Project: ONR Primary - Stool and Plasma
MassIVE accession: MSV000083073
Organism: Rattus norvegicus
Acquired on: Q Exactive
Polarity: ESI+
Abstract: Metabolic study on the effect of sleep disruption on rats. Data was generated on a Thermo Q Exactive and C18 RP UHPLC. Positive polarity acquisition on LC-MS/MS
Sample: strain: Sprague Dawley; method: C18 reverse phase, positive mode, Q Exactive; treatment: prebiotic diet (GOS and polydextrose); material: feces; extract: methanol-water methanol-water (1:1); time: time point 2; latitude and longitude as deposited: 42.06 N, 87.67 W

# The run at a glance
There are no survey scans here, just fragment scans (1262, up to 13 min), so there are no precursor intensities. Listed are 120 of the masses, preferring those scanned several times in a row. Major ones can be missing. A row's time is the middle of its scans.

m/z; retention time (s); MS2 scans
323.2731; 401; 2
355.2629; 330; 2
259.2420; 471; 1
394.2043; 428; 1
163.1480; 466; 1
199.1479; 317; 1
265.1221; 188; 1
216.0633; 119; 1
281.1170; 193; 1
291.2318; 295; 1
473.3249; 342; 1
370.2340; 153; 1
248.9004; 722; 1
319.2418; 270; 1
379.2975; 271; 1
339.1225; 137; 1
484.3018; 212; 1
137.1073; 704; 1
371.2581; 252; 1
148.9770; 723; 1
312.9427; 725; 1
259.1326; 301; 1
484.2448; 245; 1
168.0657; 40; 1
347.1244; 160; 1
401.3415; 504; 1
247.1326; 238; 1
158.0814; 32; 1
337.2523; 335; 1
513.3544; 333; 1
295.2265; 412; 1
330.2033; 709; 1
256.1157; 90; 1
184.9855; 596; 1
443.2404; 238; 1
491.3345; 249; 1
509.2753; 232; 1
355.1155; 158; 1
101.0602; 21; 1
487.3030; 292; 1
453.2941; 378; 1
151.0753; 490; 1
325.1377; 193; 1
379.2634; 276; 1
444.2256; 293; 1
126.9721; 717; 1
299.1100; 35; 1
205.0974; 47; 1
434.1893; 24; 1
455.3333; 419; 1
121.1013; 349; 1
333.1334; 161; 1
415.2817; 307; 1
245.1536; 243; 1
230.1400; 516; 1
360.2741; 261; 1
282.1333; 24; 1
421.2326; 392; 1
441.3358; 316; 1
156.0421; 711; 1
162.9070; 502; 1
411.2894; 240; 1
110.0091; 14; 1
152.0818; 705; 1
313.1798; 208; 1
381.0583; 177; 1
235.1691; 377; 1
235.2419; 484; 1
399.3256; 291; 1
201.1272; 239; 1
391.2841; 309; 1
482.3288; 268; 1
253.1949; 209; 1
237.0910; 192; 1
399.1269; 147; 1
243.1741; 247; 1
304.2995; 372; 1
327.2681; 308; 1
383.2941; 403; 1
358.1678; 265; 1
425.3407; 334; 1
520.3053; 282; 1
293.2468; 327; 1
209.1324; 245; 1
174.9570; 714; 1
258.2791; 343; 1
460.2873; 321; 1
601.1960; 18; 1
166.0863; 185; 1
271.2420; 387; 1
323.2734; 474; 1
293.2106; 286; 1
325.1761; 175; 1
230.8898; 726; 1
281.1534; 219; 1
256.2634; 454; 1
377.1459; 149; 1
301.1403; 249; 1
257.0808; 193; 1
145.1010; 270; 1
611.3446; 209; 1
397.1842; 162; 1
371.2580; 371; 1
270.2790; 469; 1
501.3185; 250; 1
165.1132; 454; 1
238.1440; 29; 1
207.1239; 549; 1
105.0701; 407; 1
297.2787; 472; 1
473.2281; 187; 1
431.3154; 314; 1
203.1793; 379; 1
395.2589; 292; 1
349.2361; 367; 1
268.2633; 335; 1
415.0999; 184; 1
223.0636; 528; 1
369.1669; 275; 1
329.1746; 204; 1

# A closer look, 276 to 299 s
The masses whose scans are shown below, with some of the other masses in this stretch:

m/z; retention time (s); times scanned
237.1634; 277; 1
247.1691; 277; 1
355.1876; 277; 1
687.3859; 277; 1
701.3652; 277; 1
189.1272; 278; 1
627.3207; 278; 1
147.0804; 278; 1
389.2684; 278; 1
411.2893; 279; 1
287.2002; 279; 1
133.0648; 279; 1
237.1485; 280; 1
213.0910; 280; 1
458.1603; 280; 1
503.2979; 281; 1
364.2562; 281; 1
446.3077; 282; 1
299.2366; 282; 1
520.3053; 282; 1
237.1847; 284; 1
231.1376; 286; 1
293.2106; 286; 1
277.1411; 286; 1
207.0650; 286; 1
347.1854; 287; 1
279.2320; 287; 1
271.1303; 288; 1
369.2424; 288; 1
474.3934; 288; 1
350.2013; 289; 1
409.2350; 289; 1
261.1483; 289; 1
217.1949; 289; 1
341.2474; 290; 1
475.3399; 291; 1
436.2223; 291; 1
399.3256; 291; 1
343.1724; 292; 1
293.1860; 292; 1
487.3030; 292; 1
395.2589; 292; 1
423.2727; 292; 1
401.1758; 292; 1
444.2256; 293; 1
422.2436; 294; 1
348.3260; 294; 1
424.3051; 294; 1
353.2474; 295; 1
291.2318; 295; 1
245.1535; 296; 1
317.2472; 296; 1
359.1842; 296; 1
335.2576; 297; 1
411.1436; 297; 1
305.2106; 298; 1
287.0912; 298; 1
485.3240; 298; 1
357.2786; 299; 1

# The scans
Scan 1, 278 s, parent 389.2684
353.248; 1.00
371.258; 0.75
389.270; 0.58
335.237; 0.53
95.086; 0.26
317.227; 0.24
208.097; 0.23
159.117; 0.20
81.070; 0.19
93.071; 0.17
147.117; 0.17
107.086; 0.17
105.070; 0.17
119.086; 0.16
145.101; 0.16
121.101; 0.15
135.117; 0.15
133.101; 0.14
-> Likely formula C24H40O6 ([M+H-2H2O]+, ion C24H37O4+). Class: Steroids and steroid derivatives.
Annotated peaks:
- 389.270 C24H37O4+ precursor
- 371.258 C24H35O3+ (loss of H2O)
- 353.248 C24H33O2+ (loss of 2 H2O)
- 335.237 C24H31O+ (loss of 3 H2O)
- 317.227 C24H29+
- 159.117 C12H15+
- 147.117 C11H15+
- 145.101 C11H13+
- 135.117 C10H15+
- 133.101 C10H13+
- 121.101 C9H13+
- 119.086 C9H11+
- 107.086 C8H11+
- 105.070 C8H9+
- 95.086 C7H11+
- 93.071 C7H9+
- 81.070 C6H9+
Possible structures (probability):
- 3beta,7alpha,12alpha-Trihydroxychol-5-en-24-oic Acid, CC(CCC(=O)O)C1CCC2C3C(O)C=C4CC(O)CCC4(C)C3CC(O)C12C as [M+H-H2O]+ (0.11)
- CC(CCC(=O)O)C1CCC2C3C(O)C(O)C4CC(O)CCC4(C)C3CC(O)C12C as [M+H-2H2O]+ (0.05)
- CC(CCC(=O)O)C1CCC2C3C(=O)C(O)C4CC(O)CCC4(C)C3CCC12C as [M+H-H2O]+ (0.04)
- not listed (0.80)

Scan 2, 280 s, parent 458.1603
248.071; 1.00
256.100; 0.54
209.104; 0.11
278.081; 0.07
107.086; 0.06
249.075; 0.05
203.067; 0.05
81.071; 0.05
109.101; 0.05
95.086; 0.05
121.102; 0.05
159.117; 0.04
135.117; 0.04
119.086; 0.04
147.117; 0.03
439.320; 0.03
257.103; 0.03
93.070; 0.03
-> By mass alone: 107.086 C8H11+. Tentative formulas, best first: C19H28N3O8S+, score 0.21.

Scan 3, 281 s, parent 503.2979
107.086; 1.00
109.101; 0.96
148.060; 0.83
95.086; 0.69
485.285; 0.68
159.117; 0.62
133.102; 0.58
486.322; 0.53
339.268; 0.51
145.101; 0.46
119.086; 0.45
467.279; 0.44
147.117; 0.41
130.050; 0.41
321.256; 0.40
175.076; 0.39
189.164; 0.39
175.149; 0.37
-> Ion formula probably C27H44NaO7+.
Annotated peaks:
- 189.164 C14H21+
- 175.149 C13H19+
- 175.076 C11H11O2+
- 159.117 C12H15+
- 147.117 C11H15+
- 145.101 C11H13+
- 133.102 C10H13+
- 119.086 C9H11+
- 109.101 C8H13+
- 107.086 C8H11+
- 95.086 C7H11+

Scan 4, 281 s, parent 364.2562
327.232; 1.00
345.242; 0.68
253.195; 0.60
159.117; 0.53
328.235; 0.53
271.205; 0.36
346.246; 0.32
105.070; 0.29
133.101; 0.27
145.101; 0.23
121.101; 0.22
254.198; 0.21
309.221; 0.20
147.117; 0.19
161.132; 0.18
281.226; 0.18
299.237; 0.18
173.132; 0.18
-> Likely formula C22H34O4 ([M+H]+, ion C22H35O4+). The selected precursor is its M+1 isotope peak.

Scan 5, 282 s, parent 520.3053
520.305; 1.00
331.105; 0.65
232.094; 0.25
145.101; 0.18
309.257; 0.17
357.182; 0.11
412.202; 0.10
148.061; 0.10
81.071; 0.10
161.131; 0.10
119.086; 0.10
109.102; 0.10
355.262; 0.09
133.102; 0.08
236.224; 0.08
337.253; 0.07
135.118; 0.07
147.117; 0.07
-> By mass alone: 147.117 C11H15+, 145.101 C11H13+, 135.118 C10H15+, 133.102 C10H13+, 119.086 C9H11+, 109.102 C8H13+, 81.071 C6H9+.

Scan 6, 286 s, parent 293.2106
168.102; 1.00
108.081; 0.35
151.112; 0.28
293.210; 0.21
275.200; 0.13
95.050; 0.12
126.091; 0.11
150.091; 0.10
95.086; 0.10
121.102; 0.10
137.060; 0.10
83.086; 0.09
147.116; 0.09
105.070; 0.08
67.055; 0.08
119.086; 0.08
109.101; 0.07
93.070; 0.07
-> The ion is C18H29O3+. Much of the strong signal is not assigned to this ion.

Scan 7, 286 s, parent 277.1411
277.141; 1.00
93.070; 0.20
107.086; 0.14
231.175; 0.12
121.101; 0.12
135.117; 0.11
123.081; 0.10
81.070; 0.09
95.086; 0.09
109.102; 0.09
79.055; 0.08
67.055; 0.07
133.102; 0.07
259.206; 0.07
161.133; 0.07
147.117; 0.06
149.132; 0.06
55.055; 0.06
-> Likely formula C14H22O4 ([M+Na]+, ion C14H22NaO4+).
Annotated peaks:
- 277.141 C14H22NaO4+ precursor
- 161.133 C12H17+
- 149.132 C11H17+
- 147.117 C11H15+
- 135.117 C10H15+
- 133.102 C10H13+
- 123.081 C8H11O+
- 121.101 C9H13+
- 109.102 C8H13+
- 107.086 C8H11+
- 95.086 C7H11+
- 93.070 C7H9+
- 81.070 C6H9+
- 79.055 C6H7+
- 67.055 C5H7+
- 55.055 C4H7+

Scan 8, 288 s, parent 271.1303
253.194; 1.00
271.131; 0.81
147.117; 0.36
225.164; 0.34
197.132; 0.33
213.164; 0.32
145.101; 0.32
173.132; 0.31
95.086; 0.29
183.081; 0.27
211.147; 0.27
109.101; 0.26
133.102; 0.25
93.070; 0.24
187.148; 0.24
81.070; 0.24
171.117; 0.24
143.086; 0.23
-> The ion is C15H20NaO3+. This ion alone may not settle the call.
Annotated peaks:
- 271.131 C15H20NaO3+ precursor
- 197.132 C15H17+
- 187.148 C14H19+ (loss of CHNaO3)
- 183.081 C13H11O+
- 173.132 C13H17+ (loss of C2H3NaO3)
- 171.117 C13H15+
- 147.117 C11H15+
- 145.101 C11H13+
- 143.086 C11H11+
- 133.102 C10H13+
- 109.101 C8H13+
- 95.086 C7H11+
- 93.070 C7H9+
- 81.070 C6H9+

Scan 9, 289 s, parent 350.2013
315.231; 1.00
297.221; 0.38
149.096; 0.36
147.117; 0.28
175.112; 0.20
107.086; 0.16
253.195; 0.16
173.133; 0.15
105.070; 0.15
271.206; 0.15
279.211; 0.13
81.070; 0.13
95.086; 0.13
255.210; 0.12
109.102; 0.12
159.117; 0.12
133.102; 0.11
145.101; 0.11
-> By mass alone: 173.133 C13H17+, 159.117 C12H15+, 149.096 C10H13O+, 147.117 C11H15+, 145.101 C11H13+, 133.102 C10H13+, 109.102 C8H13+, 107.086 C8H11+, 105.070 C8H9+, 95.086 C7H11+, 81.070 C6H9+.

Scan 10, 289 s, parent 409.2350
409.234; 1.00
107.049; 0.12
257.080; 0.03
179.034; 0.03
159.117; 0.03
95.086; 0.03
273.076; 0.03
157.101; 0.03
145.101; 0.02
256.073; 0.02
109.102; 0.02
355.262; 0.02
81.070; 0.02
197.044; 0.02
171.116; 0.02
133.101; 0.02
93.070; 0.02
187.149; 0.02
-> Ion formula probably C24H34NaO4+. This scan alone may not settle the call.
Annotated peaks:
- 409.234 C24H34NaO4+ precursor
- 257.080 C13H14NaO4+
- 187.149 C14H19+
- 179.034 C9H7O4+
- 171.116 C13H15+
- 159.117 C12H15+
- 157.101 C12H13+
- 145.101 C11H13+
- 133.101 C10H13+
- 109.102 C8H13+
- 107.049 C7H7O+
- 95.086 C7H11+
- 93.070 C7H9+
- 81.070 C6H9+
Possible structures for C24H34O4 [M+Na]+ (probability):
- Bufalin, CC12CCC(O)CC1CCC1C2CCC2(C)C(c3ccc(=O)oc3)CCC12O (0.21)
- not listed (0.79)

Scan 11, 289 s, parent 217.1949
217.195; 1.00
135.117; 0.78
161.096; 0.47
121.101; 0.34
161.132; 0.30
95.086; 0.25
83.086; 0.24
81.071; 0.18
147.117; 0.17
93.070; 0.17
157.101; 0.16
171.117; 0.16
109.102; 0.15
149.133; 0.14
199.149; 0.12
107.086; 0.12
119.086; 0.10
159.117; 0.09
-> The ion is C16H25+. This scan alone may not settle the call.
Annotated peaks:
- 217.195 C16H25+ precursor
- 161.132 C12H17+ (loss of C4H8)
- 159.117 C12H15+ (loss of C4H10)
- 149.133 C11H17+ (loss of C5H8)
- 147.117 C11H15+ (loss of C5H10)
- 135.117 C10H15+ (loss of C6H10)
- 121.101 C9H13+ (loss of C7H12)
- 119.086 C9H11+ (loss of C7H14)
- 109.102 C8H13+
- 107.086 C8H11+
- 95.086 C7H11+
- 93.070 C7H9+
- 83.086 C6H11+
- 81.071 C6H9+

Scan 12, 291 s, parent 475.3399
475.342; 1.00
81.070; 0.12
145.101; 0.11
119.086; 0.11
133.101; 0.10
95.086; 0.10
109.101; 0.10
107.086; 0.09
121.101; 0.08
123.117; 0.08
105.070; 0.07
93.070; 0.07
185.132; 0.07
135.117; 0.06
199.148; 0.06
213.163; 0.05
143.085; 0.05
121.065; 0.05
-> The ion is C29H47O5+. This scan alone may not settle the call.
Annotated peaks:
- 475.342 C29H47O5+ precursor
- 199.148 C15H19+
- 185.132 C14H17+
- 145.101 C11H13+
- 143.085 C11H11+
- 135.117 C10H15+
- 133.101 C10H13+
- 123.117 C9H15+
- 121.101 C9H13+
- 121.065 C8H9O+
- 119.086 C9H11+
- 109.101 C8H13+
- 107.086 C8H11+
- 105.070 C8H9+
- 95.086 C7H11+
- 93.070 C7H9+
- 81.070 C6H9+

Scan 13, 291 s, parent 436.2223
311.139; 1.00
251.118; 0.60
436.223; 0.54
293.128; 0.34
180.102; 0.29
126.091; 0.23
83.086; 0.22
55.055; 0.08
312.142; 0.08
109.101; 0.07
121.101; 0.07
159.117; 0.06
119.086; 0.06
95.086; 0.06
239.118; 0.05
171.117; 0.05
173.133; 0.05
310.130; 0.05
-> By mass alone: 159.117 C12H15+, 126.091 C7H12NO+, 121.101 C9H13+, 119.086 C9H11+, 109.101 C8H13+, 95.086 C7H11+, 83.086 C6H11+. Tentative formulas, best first: C25H30N3O4+, score 0.43.

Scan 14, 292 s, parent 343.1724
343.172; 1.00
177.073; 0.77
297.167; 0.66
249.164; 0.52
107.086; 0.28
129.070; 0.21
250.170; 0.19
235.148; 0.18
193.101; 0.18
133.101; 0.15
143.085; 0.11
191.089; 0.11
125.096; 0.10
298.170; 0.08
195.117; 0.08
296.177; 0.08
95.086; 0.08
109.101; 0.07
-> Ion formula probably C21H27O2S+.
Annotated peaks:
- 343.172 C21H27O2S+ precursor
- 297.167 C20H25S+ (loss of CH2O2)
- 296.177 C20H24O2+•
- 249.164 C19H21+ (loss of C2H6O2S)
- 235.148 C18H19+
- 195.117 C15H15+
- 193.101 C15H13+
- 191.089 C12H15S+
- 177.073 C11H13S+
- 143.085 C11H11+
- 133.101 C10H13+
- 129.070 C10H9+
- 125.096 C8H13O+
- 109.101 C8H13+
- 107.086 C8H11+
- 95.086 C7H11+

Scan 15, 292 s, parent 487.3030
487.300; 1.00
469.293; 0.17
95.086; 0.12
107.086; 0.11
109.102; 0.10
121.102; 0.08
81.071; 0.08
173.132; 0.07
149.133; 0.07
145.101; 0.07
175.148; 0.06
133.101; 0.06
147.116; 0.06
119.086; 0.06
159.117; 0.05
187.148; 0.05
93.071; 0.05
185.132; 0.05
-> Neutral losses: H2O to 469.293. Tentative formulas, best first: C27H44NaO6+, score 0.68; C24H48KO7+, score 0.16; C22H48O9P+, score 0.10. The first would be C27H44O6 as [M+Na]+. If C27H44NaO6+: fragments: 469.293 C27H42NaO5+, 187.148 C14H19+, 185.132 C14H17+, 175.148 C13H19+, 173.132 C13H17+, 159.117 C12H15+, 149.133 C11H17+, 147.116 C11H15+, 145.101 C11H13+, 133.101 C10H13+, 121.102 C9H13+, 119.086 C9H11+, 109.102 C8H13+, 107.086 C8H11+, 95.086 C7H11+, 93.071 C7H9+, 81.071 C6H9+.

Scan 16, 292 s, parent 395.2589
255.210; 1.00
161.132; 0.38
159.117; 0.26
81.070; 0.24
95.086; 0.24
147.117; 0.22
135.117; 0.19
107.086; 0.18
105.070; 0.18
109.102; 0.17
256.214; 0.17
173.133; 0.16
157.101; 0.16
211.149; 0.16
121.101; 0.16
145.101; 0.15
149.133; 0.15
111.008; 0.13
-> Ion formula probably C26H35O3+. This ion alone may not settle the call.
Annotated peaks:
- 255.210 C19H27+
- 211.149 C16H19+
- 173.133 C13H17+
- 161.132 C12H17+
- 159.117 C12H15+
- 157.101 C12H13+
- 149.133 C11H17+
- 147.117 C11H15+
- 145.101 C11H13+
- 135.117 C10H15+
- 121.101 C9H13+
- 111.008 C5H3O3+
- 109.102 C8H13+
- 107.086 C8H11+
- 105.070 C8H9+
- 95.086 C7H11+
- 81.070 C6H9+

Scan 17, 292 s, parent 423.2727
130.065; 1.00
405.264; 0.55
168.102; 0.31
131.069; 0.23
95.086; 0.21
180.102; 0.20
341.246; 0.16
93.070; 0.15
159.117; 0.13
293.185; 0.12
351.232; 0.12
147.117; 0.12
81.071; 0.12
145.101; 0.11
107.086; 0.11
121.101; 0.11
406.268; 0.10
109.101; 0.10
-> The ion is C24H39O6+. This scan alone may not settle the call.

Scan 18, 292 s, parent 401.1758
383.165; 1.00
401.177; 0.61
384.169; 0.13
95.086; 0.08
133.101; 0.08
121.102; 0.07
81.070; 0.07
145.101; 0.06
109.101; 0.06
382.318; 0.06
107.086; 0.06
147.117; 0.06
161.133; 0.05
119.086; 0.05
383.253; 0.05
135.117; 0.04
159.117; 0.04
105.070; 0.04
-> Tentative formulas, best first: C26H25O4+, score 0.55. If C26H25O4+: peaks explained: 383.165 C26H23O3+, 161.133 C12H17+, 159.117 C12H15+, 147.117 C11H15+, 145.101 C11H13+, 135.117 C10H15+, 133.101 C10H13+, 121.102 C9H13+, 119.086 C9H11+, 109.101 C8H13+, 107.086 C8H11+, 105.070 C8H9+, 95.086 C7H11+, 81.070 C6H9+.

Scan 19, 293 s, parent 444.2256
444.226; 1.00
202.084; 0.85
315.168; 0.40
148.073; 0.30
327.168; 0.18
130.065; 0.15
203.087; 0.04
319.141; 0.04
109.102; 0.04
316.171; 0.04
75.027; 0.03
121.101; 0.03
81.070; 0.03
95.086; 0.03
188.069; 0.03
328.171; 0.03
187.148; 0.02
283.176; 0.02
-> Ion formula probably C25H31N3NaO3+.
Annotated peaks:
- 444.226 C25H31N3NaO3+ precursor
- 327.168 C17H24N2NaO3+
- 315.168 C16H24N2NaO3+
- 202.084 C10H13NNaO2+
- 148.073 C7H11NNaO+
- 130.065 C9H8N+
- 109.102 C8H13+

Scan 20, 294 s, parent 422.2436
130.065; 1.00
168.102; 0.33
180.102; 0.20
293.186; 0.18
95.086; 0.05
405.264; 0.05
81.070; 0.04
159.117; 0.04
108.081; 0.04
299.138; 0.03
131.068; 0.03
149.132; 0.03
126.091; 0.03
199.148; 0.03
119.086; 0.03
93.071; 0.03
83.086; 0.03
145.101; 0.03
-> Likely formula C25H31N3O3 ([M+H]+, ion C25H32N3O3+).
Annotated peaks:
- 293.186 C16H25N2O3+
- 180.102 C10H14NO2+
- 168.102 C9H14NO2+
- 159.117 C12H15+
- 130.065 C9H8N+
- 108.081 C7H10N+
- 95.086 C7H11+
- 81.070 C6H9+

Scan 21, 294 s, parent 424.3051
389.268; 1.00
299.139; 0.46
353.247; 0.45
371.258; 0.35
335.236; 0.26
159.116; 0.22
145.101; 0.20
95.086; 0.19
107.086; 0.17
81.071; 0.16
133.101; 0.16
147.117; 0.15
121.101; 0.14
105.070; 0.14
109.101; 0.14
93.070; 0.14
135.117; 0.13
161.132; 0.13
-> [M+NH4]+ of C24H38O5; a weak lead is CC(CCC(=O)O)C1CCC2C3C(=O)C(O)C4CC(O)CCC4(C)C3CCC12C or something close to it. Class: Steroids and steroid derivatives.
Annotated peaks:
- 389.268 C24H37O4+ (loss of H2O + NH3)
- 371.258 C24H35O3+ (loss of 2 H2O + NH3)
- 353.247 C24H33O2+
- 335.236 C24H31O+
- 161.132 C12H17+
- 159.116 C12H15+
- 147.117 C11H15+
- 145.101 C11H13+
- 135.117 C10H15+
- 133.101 C10H13+
- 121.101 C9H13+
- 109.101 C8H13+
- 107.086 C8H11+
- 105.070 C8H9+
- 95.086 C7H11+
- 93.070 C7H9+
- 81.071 C6H9+

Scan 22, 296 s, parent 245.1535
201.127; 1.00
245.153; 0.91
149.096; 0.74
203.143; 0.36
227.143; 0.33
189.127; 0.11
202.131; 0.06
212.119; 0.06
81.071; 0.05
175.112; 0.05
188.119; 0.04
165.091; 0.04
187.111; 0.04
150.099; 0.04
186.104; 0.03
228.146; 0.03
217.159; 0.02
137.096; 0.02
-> The ion is C16H21O2+. Class: Benzopyrans.
Annotated peaks:
- 245.153 C16H21O2+ precursor
- 227.143 C16H19O+ (loss of H2O)
- 203.143 C14H19O+ (loss of C2H2O)
- 201.127 C14H17O+ (loss of C2H4O)
- 189.127 C13H17O+ (loss of C3H4O)
- 175.112 C12H15O+ (loss of C4H6O)
- 149.096 C10H13O+ (loss of C6H8O)
- 81.071 C6H9+

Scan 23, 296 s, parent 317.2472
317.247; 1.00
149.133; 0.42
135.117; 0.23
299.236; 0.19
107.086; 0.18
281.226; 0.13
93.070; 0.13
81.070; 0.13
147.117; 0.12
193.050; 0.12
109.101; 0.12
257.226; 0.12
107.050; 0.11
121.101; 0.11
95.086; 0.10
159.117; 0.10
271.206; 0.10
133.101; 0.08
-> The ion is C21H33O2+.
Annotated peaks:
- 317.247 C21H33O2+ precursor
- 281.226 C21H29+ (loss of 2 H2O)
- 271.206 C19H27O+ (loss of C2H6O)
- 257.226 C19H29+ (loss of C2H4O2)
- 159.117 C12H15+
- 149.133 C11H17+
- 147.117 C11H15+
- 135.117 C10H15+
- 133.101 C10H13+
- 121.101 C9H13+
- 109.101 C8H13+
- 107.086 C8H11+
- 107.050 C7H7O+
- 95.086 C7H11+
- 93.070 C7H9+
- 81.070 C6H9+

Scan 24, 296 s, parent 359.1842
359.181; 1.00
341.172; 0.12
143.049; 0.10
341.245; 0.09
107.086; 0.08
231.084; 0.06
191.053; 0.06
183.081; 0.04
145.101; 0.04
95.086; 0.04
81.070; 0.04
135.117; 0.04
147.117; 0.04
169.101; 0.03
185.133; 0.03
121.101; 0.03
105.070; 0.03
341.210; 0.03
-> By mass alone: 169.101 C13H13+, 147.117 C11H15+, 135.117 C10H15+, 121.101 C9H13+, 107.086 C8H11+, 105.070 C8H9+, 95.086 C7H11+, 81.070 C6H9+.

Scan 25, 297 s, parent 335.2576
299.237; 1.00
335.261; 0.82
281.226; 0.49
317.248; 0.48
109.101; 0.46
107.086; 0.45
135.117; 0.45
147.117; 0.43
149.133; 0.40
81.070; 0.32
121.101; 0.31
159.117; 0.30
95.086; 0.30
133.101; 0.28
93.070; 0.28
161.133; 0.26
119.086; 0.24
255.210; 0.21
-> C21H34O3, [M+H]+: 11-Keto-pregnanediol or an isomer (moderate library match). CC(O)C1CCC2C3CCC4CC(O)CCC4(C)C3C(=O)CC12C.
Annotated peaks:
- 335.261 C21H35O3+ precursor
- 317.248 C21H33O2+ (loss of H2O)
- 299.237 C21H31O+ (loss of 2 H2O)
- 281.226 C21H29+ (loss of 3 H2O)
- 255.210 C19H27+
- 161.133 C12H17+
- 159.117 C12H15+
- 149.133 C11H17+
- 147.117 C11H15+
- 135.117 C10H15+
- 133.101 C10H13+
- 121.101 C9H13+
- 119.086 C9H11+
- 109.101 C8H13+
- 107.086 C8H11+
- 95.086 C7H11+

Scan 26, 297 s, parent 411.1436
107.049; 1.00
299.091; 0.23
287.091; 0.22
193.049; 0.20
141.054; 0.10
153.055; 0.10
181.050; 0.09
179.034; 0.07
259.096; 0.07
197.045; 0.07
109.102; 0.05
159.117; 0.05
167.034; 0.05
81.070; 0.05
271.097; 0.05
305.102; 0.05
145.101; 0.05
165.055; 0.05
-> Likely formula C23H22O7 ([M+H]+, ion C23H23O7+). Class: Diarylheptanoids.
Annotated peaks:
- 305.102 C16H17O6+
- 299.091 C17H15O5+
- 287.091 C16H15O5+
- 271.097 C16H15O4+
- 259.096 C15H15O4+
- 197.045 C9H9O5+
- 193.049 C10H9O4+
- 181.050 C9H9O4+
- 179.034 C9H7O4+
- 167.034 C8H7O4+
- 165.055 C9H9O3+
- 159.117 C12H15+
- 153.055 C8H9O3+
- 145.101 C11H13+
- 141.054 C7H9O3+
- 109.102 C8H13+
- 107.049 C7H7O+
- 81.070 C6H9+
Possible structures for C23H22O7 [M+H]+ (probability):
- COc1cc(O)c(Cc2ccccc2O)c(O)c1C(=O)C(O)Cc1ccc(O)cc1 (in silico) (0.15)
- not listed (0.85)

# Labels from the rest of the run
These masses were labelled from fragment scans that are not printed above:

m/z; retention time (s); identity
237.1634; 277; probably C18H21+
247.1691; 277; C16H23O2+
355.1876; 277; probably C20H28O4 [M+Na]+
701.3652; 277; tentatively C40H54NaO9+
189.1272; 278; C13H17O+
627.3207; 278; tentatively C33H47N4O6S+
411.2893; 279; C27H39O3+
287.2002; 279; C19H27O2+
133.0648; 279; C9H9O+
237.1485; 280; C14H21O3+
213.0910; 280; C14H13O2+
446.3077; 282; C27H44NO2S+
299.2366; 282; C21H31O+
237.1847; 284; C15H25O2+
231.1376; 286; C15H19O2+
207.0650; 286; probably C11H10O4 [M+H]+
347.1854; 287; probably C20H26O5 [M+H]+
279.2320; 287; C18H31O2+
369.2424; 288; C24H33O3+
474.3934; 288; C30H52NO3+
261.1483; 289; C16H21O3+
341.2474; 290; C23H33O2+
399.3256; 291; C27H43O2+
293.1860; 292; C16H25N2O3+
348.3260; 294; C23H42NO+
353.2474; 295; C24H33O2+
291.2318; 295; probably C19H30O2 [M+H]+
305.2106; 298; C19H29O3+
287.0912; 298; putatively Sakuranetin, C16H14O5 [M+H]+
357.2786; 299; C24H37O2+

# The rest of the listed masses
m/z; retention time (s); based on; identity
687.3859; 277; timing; probably [2M+Na]+ of the molecule that gives 355.1876 (C20H28O4)
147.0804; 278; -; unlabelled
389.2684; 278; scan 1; probably C24H40O6 [M+H-2H2O]+
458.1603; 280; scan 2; unlabelled
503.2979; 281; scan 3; tentatively C27H44NaO7+
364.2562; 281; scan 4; perhaps an isotope peak of C22H35O4+
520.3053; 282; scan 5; unlabelled
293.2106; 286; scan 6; probably C18H29O3+ (the spectrum may be mixed)
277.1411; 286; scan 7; probably C14H22O4 [M+Na]+
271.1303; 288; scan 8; probably C15H20NaO3+
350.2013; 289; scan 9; unlabelled
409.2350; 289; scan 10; tentatively C24H34NaO4+
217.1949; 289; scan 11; probably C16H25+
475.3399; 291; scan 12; probably C29H47O5+
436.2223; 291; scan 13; unlabelled
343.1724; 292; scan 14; tentatively C21H27O2S+
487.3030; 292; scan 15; unlabelled
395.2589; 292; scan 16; tentatively C26H35O3+
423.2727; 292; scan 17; probably C24H39O6+
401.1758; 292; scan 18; unlabelled
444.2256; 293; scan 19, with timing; probably [M+Na]+ of the molecule that gives 422.2436 (C25H31N3O3)
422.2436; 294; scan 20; probably C25H31N3O3 [M+H]+
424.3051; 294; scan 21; tentatively CC(CCC(=O)O)C1CCC2C3C(=O)C(O)C4CC(O)CCC4(C)C3CCC12C or an isomer, C24H38O5 [M+NH4]+
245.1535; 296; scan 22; C16H21O2+
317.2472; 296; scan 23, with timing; probably [M+H-H2O]+ of the molecule that gives 335.2576 (tentatively 11-Keto-pregnanediol or an isomer)
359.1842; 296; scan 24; unlabelled
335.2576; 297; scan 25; tentatively 11-Keto-pregnanediol or an isomer, C21H34O3 [M+H]+
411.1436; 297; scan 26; probably C23H22O7 [M+H]+
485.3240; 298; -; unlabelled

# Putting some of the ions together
- At 277 s, 2 masses probably come from one molecule, C20H28O4: 355.1876 [M+Na]+ and 687.3859 [2M+Na]+.
- At 294 s, 2 masses probably come from one molecule, C25H31N3O3: 422.2436 [M+H]+ and 444.2256 [M+Na]+.
- At 297 s, 2 masses probably come from one molecule, tentatively 11-Keto-pregnanediol or an isomer (C21H34O3): 335.2576 [M+H]+ and 317.2472 [M+H-H2O]+.